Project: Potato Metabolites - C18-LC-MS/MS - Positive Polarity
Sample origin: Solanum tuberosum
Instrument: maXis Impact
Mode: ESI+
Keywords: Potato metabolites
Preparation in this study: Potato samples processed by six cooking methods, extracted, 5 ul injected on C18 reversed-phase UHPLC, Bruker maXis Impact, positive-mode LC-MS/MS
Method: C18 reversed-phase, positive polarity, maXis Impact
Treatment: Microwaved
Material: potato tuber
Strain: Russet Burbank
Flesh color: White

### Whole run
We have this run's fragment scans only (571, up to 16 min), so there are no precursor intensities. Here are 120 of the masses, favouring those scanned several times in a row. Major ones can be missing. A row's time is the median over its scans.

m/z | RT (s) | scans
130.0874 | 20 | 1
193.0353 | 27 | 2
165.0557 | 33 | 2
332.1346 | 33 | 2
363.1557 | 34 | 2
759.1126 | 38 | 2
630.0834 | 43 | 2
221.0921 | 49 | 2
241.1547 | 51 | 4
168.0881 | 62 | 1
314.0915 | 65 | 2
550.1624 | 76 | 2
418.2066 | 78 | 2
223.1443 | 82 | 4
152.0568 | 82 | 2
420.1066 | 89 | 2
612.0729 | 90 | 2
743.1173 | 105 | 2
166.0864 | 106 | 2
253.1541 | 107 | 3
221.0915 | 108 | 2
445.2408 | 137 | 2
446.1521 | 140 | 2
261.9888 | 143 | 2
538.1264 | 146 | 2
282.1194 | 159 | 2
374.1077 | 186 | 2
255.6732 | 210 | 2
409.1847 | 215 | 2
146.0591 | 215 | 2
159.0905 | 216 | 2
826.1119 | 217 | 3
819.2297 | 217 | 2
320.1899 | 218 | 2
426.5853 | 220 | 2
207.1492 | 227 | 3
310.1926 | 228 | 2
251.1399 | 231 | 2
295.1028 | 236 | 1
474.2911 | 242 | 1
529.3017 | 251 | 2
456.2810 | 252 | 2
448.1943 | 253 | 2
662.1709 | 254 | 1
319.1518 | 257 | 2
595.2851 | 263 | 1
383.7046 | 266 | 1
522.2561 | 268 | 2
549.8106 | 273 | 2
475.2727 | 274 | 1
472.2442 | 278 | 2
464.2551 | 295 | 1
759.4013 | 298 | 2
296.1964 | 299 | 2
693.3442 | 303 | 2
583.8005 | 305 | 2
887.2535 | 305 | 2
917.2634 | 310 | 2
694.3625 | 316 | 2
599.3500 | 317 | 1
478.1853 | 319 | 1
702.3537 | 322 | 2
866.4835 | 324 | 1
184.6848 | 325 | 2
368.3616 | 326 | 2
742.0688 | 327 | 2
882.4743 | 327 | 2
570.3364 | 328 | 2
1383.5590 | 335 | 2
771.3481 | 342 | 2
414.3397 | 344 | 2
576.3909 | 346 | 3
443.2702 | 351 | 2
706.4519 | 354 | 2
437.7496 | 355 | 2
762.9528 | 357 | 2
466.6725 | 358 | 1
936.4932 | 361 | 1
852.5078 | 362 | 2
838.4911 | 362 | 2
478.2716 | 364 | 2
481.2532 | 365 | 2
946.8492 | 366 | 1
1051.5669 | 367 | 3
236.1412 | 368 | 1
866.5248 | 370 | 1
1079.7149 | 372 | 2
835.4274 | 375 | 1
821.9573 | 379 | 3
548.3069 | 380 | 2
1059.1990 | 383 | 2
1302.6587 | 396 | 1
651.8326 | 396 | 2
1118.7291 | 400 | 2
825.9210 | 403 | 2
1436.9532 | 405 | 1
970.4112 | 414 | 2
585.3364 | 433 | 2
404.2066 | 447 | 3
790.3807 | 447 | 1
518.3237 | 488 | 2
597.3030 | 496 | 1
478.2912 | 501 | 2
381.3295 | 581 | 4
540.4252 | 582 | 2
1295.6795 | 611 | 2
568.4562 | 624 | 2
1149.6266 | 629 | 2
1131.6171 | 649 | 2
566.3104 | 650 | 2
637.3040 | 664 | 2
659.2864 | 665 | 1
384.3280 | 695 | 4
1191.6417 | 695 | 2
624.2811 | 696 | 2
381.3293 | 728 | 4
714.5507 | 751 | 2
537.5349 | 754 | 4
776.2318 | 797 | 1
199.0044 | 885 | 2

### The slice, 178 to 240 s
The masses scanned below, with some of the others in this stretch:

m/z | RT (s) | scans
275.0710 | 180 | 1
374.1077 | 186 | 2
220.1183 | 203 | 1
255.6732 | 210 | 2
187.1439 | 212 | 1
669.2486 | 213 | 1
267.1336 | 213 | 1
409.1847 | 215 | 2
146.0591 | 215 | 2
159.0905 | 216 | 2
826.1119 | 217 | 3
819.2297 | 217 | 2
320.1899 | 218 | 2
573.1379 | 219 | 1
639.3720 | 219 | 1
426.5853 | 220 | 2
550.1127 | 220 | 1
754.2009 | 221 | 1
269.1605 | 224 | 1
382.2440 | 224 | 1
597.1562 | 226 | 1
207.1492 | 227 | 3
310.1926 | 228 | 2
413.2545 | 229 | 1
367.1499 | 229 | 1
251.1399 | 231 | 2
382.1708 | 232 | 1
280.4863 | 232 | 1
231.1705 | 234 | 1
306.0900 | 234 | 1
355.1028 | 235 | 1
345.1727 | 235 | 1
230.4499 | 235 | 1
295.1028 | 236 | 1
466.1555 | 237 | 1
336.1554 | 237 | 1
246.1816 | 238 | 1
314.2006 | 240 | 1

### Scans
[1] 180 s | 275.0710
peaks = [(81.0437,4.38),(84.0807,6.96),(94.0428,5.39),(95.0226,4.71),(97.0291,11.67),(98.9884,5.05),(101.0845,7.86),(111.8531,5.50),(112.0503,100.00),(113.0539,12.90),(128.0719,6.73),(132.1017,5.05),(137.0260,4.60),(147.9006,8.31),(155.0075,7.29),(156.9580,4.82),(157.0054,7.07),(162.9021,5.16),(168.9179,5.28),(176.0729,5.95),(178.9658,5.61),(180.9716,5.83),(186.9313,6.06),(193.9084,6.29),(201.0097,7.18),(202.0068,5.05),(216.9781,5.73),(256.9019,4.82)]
Small ions: 128.0719 C6H10NO2+, 97.0291 C5H5O2+, 84.0807 C5H10N+. No confident formula. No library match.

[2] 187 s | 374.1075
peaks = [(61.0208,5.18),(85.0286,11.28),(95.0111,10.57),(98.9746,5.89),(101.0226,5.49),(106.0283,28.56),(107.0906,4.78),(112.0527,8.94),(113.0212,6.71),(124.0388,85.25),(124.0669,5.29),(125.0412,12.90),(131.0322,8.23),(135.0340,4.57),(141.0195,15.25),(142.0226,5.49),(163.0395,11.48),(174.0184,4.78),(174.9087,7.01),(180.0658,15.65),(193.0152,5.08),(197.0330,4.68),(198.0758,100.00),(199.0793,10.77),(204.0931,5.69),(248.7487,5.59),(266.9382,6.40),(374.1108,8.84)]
Likely formula C15H19NO10 ([M+H]+, ion C15H20NO10+). Class: Organooxygen compounds.
Peak formulas, by exact mass:
- 374.1108 C15H20NO10+ precursor
- 198.0758 C9H12NO4+
- 180.0658 C9H10NO3+
- 163.0395 C9H7O3+
- 141.0195 C6H5O4+
- 124.0388 C6H6NO2+
- 106.0283 C6H4NO+
- 101.0226 C4H5O3+
- 85.0286 C4H5O2+
Possible structures for C15H19NO10 [M+H]+ (probability):
- 0.15 O=C(OCC(O)COC1OC(C(=O)O)C(O)C(O)C1O)c1cccnc1 (in silico)
- 0.06 O=C(OCC(CO)OC1OC(C(=O)O)C(O)C(O)C1O)c1cccnc1 (in silico)
- 0.79 something else

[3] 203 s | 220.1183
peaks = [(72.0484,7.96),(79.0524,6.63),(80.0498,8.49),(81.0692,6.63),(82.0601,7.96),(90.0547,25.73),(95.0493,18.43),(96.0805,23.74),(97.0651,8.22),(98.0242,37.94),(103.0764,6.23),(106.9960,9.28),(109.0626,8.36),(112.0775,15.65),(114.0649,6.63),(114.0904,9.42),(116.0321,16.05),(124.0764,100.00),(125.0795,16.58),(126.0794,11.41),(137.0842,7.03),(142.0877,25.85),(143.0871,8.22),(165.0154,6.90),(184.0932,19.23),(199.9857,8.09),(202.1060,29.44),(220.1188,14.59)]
Likely pantothenic acid, CC(C)(CO)C(O)C(=O)NCCC(=O)O (C9H17NO5, [M+H]+). Class: Organooxygen compounds.
Peak formulas, by exact mass:
- 220.1188 C9H18NO5+ precursor
- 202.1060 C9H16NO4+ (H2O lost)
- 124.0764 C7H10NO+
- 114.0904 C6H12NO+
- 103.0764 C5H11O2+
- 98.0242 C4H4NO2+
- 97.0651 C6H9O+
- 96.0805 C6H10N+
- 95.0493 C6H7O+
- 90.0547 C3H8NO2+
- 81.0692 C6H9+
- 80.0498 C5H6N+
Possible structures for C9H17NO5 [M+H]+ (probability):
- 0.88 pantothenic acid, CC(C)(CO)C(O)C(=O)NCCC(=O)O
- 0.12 something else

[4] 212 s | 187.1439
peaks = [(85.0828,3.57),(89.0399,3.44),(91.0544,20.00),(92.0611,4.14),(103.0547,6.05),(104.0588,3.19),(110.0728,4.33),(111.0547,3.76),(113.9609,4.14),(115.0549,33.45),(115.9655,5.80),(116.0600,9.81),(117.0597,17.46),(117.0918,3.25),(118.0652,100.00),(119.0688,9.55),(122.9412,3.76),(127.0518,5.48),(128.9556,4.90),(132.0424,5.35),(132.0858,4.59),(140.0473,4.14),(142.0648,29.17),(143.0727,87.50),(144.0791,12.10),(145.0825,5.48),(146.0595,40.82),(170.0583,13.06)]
Likely formula C9H18N2O2 ([M+H]+, ion C9H19N2O2+). Much of the strong signal is not assigned to this ion.

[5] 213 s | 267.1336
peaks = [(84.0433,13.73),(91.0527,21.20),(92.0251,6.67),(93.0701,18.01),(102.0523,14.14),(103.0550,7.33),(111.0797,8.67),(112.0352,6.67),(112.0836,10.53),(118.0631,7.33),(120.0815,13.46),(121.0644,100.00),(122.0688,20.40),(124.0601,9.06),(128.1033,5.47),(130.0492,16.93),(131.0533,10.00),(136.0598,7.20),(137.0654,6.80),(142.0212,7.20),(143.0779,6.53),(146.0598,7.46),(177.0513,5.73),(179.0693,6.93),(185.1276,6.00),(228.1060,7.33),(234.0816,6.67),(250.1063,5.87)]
Likely formula C13H18N2O4 ([M+H]+, ion C13H19N2O4+).
Peak formulas, by exact mass:
- 250.1063 C13H16NO4+ (NH3 lost)
- 185.1276 C9H17N2O2+ (C4H2O2 lost)
- 179.0693 C10H11O3+ (C3H8N2O lost)
- 146.0598 C9H8NO+
- 136.0598 C4H10NO4+
- 130.0492 C5H8NO3+
- 124.0601 C3H10NO4+
- 121.0644 C8H9O+
- 111.0797 C7H11O+
- 103.0550 C8H7+
- 93.0701 C7H9+
- 84.0433 C4H6NO+
Possible structures for C13H18N2O4 [M+H]+ (probability):
- 0.27 gamma-glutamyltyramine, NC(CCC(=O)NCCc1ccc(O)cc1)C(=O)O
- 0.22 NC(=O)CCC(NCCc1ccc(O)cc1)C(=O)O
- 0.05 N5-(4-methoxybenzyl)glutamine, COc1ccc(CNC(=O)CCC(N)C(=O)O)cc1
- 0.46 something else

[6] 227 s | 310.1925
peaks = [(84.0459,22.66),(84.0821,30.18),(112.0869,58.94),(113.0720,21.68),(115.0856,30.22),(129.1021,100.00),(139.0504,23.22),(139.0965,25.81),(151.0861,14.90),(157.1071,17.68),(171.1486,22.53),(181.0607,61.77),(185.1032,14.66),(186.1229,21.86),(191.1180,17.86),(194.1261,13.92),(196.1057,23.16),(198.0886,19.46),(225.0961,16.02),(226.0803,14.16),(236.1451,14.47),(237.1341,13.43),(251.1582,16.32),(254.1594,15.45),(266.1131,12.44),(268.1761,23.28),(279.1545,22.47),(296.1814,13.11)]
Small ions: 115.0856 C5H11N2O+, 113.0720 C5H9N2O+. No confident formula. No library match.

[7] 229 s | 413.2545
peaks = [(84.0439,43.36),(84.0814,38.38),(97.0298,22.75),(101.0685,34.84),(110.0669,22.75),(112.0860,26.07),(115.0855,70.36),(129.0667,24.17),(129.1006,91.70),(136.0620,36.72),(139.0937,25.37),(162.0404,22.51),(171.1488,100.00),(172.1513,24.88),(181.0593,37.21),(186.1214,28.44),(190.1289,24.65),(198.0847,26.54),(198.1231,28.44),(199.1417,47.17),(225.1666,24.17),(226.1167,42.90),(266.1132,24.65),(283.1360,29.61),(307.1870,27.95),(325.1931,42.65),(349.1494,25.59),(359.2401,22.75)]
Small ions: 115.0855 C5H11N2O+, 84.0814 C5H10N+. No confident formula. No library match.

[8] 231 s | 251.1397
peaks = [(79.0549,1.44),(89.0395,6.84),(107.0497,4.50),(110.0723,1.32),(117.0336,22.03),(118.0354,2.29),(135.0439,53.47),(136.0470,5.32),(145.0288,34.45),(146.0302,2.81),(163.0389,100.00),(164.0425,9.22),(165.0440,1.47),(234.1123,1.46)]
Likely Caffeoyl putrescin, NCCCCNC(=O)C=Cc1ccc(O)c(O)c1 (C13H18N2O3, [M+H]+). Class: Cinnamic acids and derivatives.
Peak formulas, by exact mass:
- 163.0389 C9H7O3+ caffeoyl acylium
- 135.0439 C8H7O2+
- 117.0336 C8H5O+
- 107.0497 C7H7O+
- 89.0395 C7H5+
Possible structures for C13H18N2O3 [M+H]+ (probability):
- 0.88 Caffeoyl putrescin, NCCCCNC(=O)C=Cc1ccc(O)c(O)c1
- 0.12 something else

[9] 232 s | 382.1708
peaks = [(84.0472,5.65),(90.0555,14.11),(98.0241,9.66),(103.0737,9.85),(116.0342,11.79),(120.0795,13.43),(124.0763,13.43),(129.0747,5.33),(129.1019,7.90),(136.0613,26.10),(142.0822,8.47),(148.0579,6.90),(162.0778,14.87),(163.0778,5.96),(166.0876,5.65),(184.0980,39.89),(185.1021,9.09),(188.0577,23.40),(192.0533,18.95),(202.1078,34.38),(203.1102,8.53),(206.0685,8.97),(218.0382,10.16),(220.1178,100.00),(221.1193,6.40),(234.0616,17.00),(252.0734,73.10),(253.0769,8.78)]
Losses from the precursor: C6H10O5 to 220.1178, C6H12O6 to 202.1078. Small ions: 166.0876 C9H12NO2+, 116.0342 C4H6NO3+, 98.0241 C4H4NO2+, 90.0555 C3H8NO2+. No confident formula. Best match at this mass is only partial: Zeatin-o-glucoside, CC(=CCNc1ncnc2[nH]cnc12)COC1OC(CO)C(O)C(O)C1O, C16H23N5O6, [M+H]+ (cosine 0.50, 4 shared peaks).

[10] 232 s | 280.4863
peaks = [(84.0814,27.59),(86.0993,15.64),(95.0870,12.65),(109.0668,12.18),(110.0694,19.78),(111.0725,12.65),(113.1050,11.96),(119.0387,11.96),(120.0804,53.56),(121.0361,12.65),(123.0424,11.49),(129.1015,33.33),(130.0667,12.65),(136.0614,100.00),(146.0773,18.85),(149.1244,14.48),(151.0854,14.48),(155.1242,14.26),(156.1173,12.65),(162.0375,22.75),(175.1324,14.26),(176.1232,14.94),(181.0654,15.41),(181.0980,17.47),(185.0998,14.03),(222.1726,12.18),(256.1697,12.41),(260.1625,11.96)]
No confident formula. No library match.

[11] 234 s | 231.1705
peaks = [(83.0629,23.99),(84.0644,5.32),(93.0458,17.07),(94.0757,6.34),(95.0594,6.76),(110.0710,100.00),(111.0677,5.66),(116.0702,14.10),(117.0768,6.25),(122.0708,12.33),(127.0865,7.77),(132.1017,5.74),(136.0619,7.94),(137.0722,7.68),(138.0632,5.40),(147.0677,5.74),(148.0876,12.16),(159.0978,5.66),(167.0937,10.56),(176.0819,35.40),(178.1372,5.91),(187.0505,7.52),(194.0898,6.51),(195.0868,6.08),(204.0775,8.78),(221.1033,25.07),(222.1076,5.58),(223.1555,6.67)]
Best ion formula, uncertain: C11H23N2O3+. A better scan would help confirm this. Much of the strong signal is not assigned to this ion.

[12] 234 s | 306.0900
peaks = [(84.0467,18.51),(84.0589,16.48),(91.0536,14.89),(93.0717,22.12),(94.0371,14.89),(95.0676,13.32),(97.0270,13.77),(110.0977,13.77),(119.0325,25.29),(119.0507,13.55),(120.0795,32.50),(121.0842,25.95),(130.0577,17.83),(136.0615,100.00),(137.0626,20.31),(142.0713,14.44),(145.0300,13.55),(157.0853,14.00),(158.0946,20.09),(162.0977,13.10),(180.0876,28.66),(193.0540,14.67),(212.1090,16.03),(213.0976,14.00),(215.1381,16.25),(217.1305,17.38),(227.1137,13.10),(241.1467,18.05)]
Losses from the precursor: C6H8O6 to 130.0577. Small ions: 110.0977 C7H12N+. No confident formula. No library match.

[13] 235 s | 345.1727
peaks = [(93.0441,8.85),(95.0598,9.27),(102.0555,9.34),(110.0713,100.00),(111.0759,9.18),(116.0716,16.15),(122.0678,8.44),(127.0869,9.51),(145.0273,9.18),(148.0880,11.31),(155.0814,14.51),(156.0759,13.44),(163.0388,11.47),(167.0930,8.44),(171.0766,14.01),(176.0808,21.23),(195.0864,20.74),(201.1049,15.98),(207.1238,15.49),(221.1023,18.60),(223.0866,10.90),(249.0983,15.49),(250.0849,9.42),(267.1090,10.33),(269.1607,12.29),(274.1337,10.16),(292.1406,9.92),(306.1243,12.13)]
Small ions: 116.0716 C5H10NO2+, 102.0555 C4H8NO2+. No confident formula. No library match.

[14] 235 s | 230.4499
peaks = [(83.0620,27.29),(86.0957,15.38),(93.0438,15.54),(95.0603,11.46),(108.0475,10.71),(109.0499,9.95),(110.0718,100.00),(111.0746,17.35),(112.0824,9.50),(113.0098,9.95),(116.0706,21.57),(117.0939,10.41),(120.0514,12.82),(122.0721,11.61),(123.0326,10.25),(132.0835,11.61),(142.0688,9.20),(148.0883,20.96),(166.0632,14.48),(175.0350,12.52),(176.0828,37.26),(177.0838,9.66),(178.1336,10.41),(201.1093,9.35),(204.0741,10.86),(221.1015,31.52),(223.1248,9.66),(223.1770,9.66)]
No confident formula. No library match.

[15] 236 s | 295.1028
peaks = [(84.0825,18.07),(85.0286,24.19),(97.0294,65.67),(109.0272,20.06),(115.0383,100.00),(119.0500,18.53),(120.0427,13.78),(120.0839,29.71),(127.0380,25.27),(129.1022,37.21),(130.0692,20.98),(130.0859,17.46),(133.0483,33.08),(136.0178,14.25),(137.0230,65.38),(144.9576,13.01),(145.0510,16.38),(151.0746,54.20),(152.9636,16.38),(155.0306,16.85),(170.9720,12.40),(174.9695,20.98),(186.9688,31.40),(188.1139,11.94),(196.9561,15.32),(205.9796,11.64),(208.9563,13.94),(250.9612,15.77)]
Losses from the precursor: C6H12O6 to 115.0383. Small ions: 97.0294 C5H5O2+, 85.0286 C4H5O2+. Ranked ion formulas (unconfirmed): C12H15N4O5+ 0.15. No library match.

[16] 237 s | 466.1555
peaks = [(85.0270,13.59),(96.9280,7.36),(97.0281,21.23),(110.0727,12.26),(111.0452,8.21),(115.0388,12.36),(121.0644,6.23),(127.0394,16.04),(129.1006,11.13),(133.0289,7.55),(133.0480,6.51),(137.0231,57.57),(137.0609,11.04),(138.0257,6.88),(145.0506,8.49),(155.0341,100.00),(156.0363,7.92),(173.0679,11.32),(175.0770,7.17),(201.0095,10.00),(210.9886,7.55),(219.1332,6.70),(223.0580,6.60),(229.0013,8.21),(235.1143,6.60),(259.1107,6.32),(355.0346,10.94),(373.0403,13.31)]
Likely formula C18H24O13 ([M+NH4]+, ion C18H28NO13+).
Peak formulas, by exact mass:
- 155.0341 C7H7O4+
- 145.0506 C6H9O4+
- 137.0609 C8H9O2+
- 137.0231 C7H5O3+
- 133.0289 C8H5O2+
- 127.0394 C6H7O3+
- 121.0644 C8H9O+
- 115.0388 C5H7O3+
- 111.0452 C6H7O2+
- 97.0281 C5H5O2+

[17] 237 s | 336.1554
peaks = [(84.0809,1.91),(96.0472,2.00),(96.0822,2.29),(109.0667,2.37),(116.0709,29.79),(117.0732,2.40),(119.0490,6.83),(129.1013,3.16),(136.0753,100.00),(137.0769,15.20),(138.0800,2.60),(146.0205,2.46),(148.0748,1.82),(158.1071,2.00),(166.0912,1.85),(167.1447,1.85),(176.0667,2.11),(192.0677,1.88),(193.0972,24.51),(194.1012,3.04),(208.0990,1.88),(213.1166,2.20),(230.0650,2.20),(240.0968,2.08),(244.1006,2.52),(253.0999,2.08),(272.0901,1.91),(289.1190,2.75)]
[M+H]+ of C16H21N3O5; a weak lead is Gly-Tyr-Pro, NCC(=O)NC(Cc1ccc(O)cc1)C(=O)N1CCCC1C(=O)O or something close to it. Class: Carboxylic acids and derivatives.
Peak formulas, by exact mass:
- 193.0972 C10H13N2O2+
- 136.0753 C8H10NO+
- 119.0490 C8H7O+
- 116.0709 C5H10NO2+
Possible structures for C16H21N3O5 [M+H]+ (probability):
- 0.43 Gly-Tyr-Pro, NCC(=O)NC(Cc1ccc(O)cc1)C(=O)N1CCCC1C(=O)O
- 0.05 Tyr-Gly-Pro, NC(Cc1ccc(O)cc1)C(=O)NCC(=O)N1CCCC1C(=O)O
- 0.52 something else

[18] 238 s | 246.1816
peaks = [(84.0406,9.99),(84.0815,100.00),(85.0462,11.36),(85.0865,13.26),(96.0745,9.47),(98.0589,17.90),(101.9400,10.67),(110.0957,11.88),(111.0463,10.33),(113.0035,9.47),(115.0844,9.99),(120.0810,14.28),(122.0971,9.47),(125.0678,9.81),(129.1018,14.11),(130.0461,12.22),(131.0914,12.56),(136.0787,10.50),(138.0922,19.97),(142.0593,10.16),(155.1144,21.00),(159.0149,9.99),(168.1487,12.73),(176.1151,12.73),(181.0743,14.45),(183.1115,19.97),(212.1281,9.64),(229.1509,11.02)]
[M+H]+ of C11H23N3O3; a weak lead is Lysylvaline, CC(C)C(NC(=O)C(N)CCCCN)C(=O)O or something close to it. A better scan would help confirm this.
Peak formulas, by exact mass:
- 183.1115 C9H15N2O2+
- 168.1487 C9H18N3+ (C2H6O3 lost)
- 138.0922 C8H12NO+
- 122.0971 C8H12N+
- 110.0957 C7H12N+
- 98.0589 C5H8NO+
- 84.0815 C5H10N+
Possible structures for C11H23N3O3 [M+H]+ (probability):
- 0.28 Lysylvaline, CC(C)C(NC(=O)C(N)CCCCN)C(=O)O
- 0.12 Valyllysine, CC(C)C(N)C(=O)NC(CCCCN)C(=O)O
- 0.60 something else

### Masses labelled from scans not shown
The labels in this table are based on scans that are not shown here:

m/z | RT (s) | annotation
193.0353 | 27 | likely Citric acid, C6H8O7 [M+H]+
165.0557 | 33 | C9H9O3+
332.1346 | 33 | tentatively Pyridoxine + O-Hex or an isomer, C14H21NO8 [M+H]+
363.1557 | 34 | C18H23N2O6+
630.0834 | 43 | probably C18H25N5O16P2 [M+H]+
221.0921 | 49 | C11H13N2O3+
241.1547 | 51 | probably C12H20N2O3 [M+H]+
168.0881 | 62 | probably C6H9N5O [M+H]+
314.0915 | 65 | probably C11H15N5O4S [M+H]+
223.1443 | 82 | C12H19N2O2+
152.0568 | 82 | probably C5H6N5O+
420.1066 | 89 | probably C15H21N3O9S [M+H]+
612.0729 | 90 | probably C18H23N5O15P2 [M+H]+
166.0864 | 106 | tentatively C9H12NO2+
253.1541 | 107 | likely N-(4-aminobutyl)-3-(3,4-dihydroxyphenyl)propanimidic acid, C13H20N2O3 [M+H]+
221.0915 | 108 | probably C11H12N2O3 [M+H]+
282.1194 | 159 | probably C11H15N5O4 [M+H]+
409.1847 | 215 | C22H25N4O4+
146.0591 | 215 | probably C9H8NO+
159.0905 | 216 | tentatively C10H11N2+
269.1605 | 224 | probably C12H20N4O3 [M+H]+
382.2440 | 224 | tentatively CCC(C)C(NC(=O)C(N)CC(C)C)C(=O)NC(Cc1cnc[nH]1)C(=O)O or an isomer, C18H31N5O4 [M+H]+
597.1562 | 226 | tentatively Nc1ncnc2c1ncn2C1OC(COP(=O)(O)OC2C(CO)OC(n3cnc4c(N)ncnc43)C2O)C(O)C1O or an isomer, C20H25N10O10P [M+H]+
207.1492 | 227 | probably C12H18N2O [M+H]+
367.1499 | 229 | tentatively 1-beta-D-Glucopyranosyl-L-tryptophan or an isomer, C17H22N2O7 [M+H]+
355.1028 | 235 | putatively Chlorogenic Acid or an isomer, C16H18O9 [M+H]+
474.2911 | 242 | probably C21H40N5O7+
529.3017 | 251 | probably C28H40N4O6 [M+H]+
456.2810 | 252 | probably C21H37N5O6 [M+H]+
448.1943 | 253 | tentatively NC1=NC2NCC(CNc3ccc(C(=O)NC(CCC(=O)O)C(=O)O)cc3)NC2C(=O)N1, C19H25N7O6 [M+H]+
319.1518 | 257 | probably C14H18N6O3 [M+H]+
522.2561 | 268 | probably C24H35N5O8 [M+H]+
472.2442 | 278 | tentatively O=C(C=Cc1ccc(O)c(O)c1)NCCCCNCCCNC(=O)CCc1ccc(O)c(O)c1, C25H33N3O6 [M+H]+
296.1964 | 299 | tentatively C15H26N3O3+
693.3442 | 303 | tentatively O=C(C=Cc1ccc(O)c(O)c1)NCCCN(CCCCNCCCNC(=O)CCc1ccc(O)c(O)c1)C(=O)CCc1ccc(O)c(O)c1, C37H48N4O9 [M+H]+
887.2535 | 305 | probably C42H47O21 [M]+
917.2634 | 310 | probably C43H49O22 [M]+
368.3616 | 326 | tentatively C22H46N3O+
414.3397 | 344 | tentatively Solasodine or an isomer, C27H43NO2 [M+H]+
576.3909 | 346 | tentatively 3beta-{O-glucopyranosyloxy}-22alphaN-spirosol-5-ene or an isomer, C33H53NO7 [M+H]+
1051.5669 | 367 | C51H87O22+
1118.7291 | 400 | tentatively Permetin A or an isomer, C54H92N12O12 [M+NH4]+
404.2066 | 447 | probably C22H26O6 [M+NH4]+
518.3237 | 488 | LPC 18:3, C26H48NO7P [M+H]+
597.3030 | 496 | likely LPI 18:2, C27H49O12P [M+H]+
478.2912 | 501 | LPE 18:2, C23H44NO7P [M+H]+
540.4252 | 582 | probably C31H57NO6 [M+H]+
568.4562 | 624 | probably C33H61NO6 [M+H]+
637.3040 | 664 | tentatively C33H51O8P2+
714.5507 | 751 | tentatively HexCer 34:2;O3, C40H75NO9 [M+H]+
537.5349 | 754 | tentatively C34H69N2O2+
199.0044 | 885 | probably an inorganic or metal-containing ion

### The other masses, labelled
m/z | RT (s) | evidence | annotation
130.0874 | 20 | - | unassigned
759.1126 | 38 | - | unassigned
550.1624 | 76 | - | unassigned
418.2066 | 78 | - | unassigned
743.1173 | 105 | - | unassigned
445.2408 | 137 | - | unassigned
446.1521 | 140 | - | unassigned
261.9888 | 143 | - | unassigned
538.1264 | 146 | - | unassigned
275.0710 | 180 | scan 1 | unassigned
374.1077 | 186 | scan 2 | probably C15H19NO10 [M+H]+
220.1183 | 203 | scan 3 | likely pantothenic acid, C9H17NO5 [M+H]+
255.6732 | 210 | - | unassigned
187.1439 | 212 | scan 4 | probably C9H18N2O2 [M+H]+ (the spectrum may be mixed)
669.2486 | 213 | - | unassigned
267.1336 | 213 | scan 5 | probably C13H18N2O4 [M+H]+
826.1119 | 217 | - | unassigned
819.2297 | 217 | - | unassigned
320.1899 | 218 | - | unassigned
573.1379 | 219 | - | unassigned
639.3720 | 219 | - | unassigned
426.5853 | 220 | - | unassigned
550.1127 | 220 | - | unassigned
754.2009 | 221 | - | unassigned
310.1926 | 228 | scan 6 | unassigned
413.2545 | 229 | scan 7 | unassigned
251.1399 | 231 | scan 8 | likely Caffeoyl putrescin, C13H18N2O3 [M+H]+
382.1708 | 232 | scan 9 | unassigned
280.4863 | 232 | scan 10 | unassigned
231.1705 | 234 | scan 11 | tentatively C11H23N2O3+ (the spectrum may be mixed)
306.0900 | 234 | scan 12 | unassigned
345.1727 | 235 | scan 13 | unassigned
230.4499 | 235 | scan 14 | unassigned
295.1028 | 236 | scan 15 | unassigned
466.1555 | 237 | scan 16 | probably C18H24O13 [M+NH4]+
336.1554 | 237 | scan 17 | tentatively Gly-Tyr-Pro or an isomer, C16H21N3O5 [M+H]+
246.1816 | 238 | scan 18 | tentatively Lysylvaline or an isomer, C11H23N3O3 [M+H]+
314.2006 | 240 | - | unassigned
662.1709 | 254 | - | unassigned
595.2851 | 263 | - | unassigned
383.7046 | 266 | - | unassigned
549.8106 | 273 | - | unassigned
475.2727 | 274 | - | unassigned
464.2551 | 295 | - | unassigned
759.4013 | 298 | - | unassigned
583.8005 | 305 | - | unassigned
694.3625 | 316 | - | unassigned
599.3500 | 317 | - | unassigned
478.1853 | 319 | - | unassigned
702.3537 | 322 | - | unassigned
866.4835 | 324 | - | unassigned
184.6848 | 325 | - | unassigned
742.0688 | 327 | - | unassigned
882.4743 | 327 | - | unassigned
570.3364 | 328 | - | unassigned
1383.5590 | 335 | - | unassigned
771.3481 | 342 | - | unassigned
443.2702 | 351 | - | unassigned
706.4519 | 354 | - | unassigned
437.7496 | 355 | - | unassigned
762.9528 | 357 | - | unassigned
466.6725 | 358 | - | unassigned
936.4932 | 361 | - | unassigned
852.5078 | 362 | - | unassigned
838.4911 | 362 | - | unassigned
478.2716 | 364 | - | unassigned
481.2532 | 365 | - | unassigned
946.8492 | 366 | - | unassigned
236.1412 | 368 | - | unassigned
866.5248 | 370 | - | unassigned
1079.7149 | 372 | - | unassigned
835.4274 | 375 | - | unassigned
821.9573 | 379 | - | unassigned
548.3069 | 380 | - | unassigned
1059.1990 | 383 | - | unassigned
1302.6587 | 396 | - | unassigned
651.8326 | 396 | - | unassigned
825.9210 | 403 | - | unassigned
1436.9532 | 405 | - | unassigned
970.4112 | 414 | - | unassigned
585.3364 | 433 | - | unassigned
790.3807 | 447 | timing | probably [2M+NH4]+ of the molecule that gives 404.2066 (C22H26O6)
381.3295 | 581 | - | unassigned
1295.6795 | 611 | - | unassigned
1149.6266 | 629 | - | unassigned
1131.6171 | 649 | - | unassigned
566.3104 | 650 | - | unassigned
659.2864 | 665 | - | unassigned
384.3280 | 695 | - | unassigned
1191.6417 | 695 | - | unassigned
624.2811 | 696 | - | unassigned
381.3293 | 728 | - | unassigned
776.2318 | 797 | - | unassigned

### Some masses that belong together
- At 447 s, 2 masses probably come from one molecule, C22H26O6: 404.2066 [M+NH4]+ and 790.3807 [2M+NH4]+.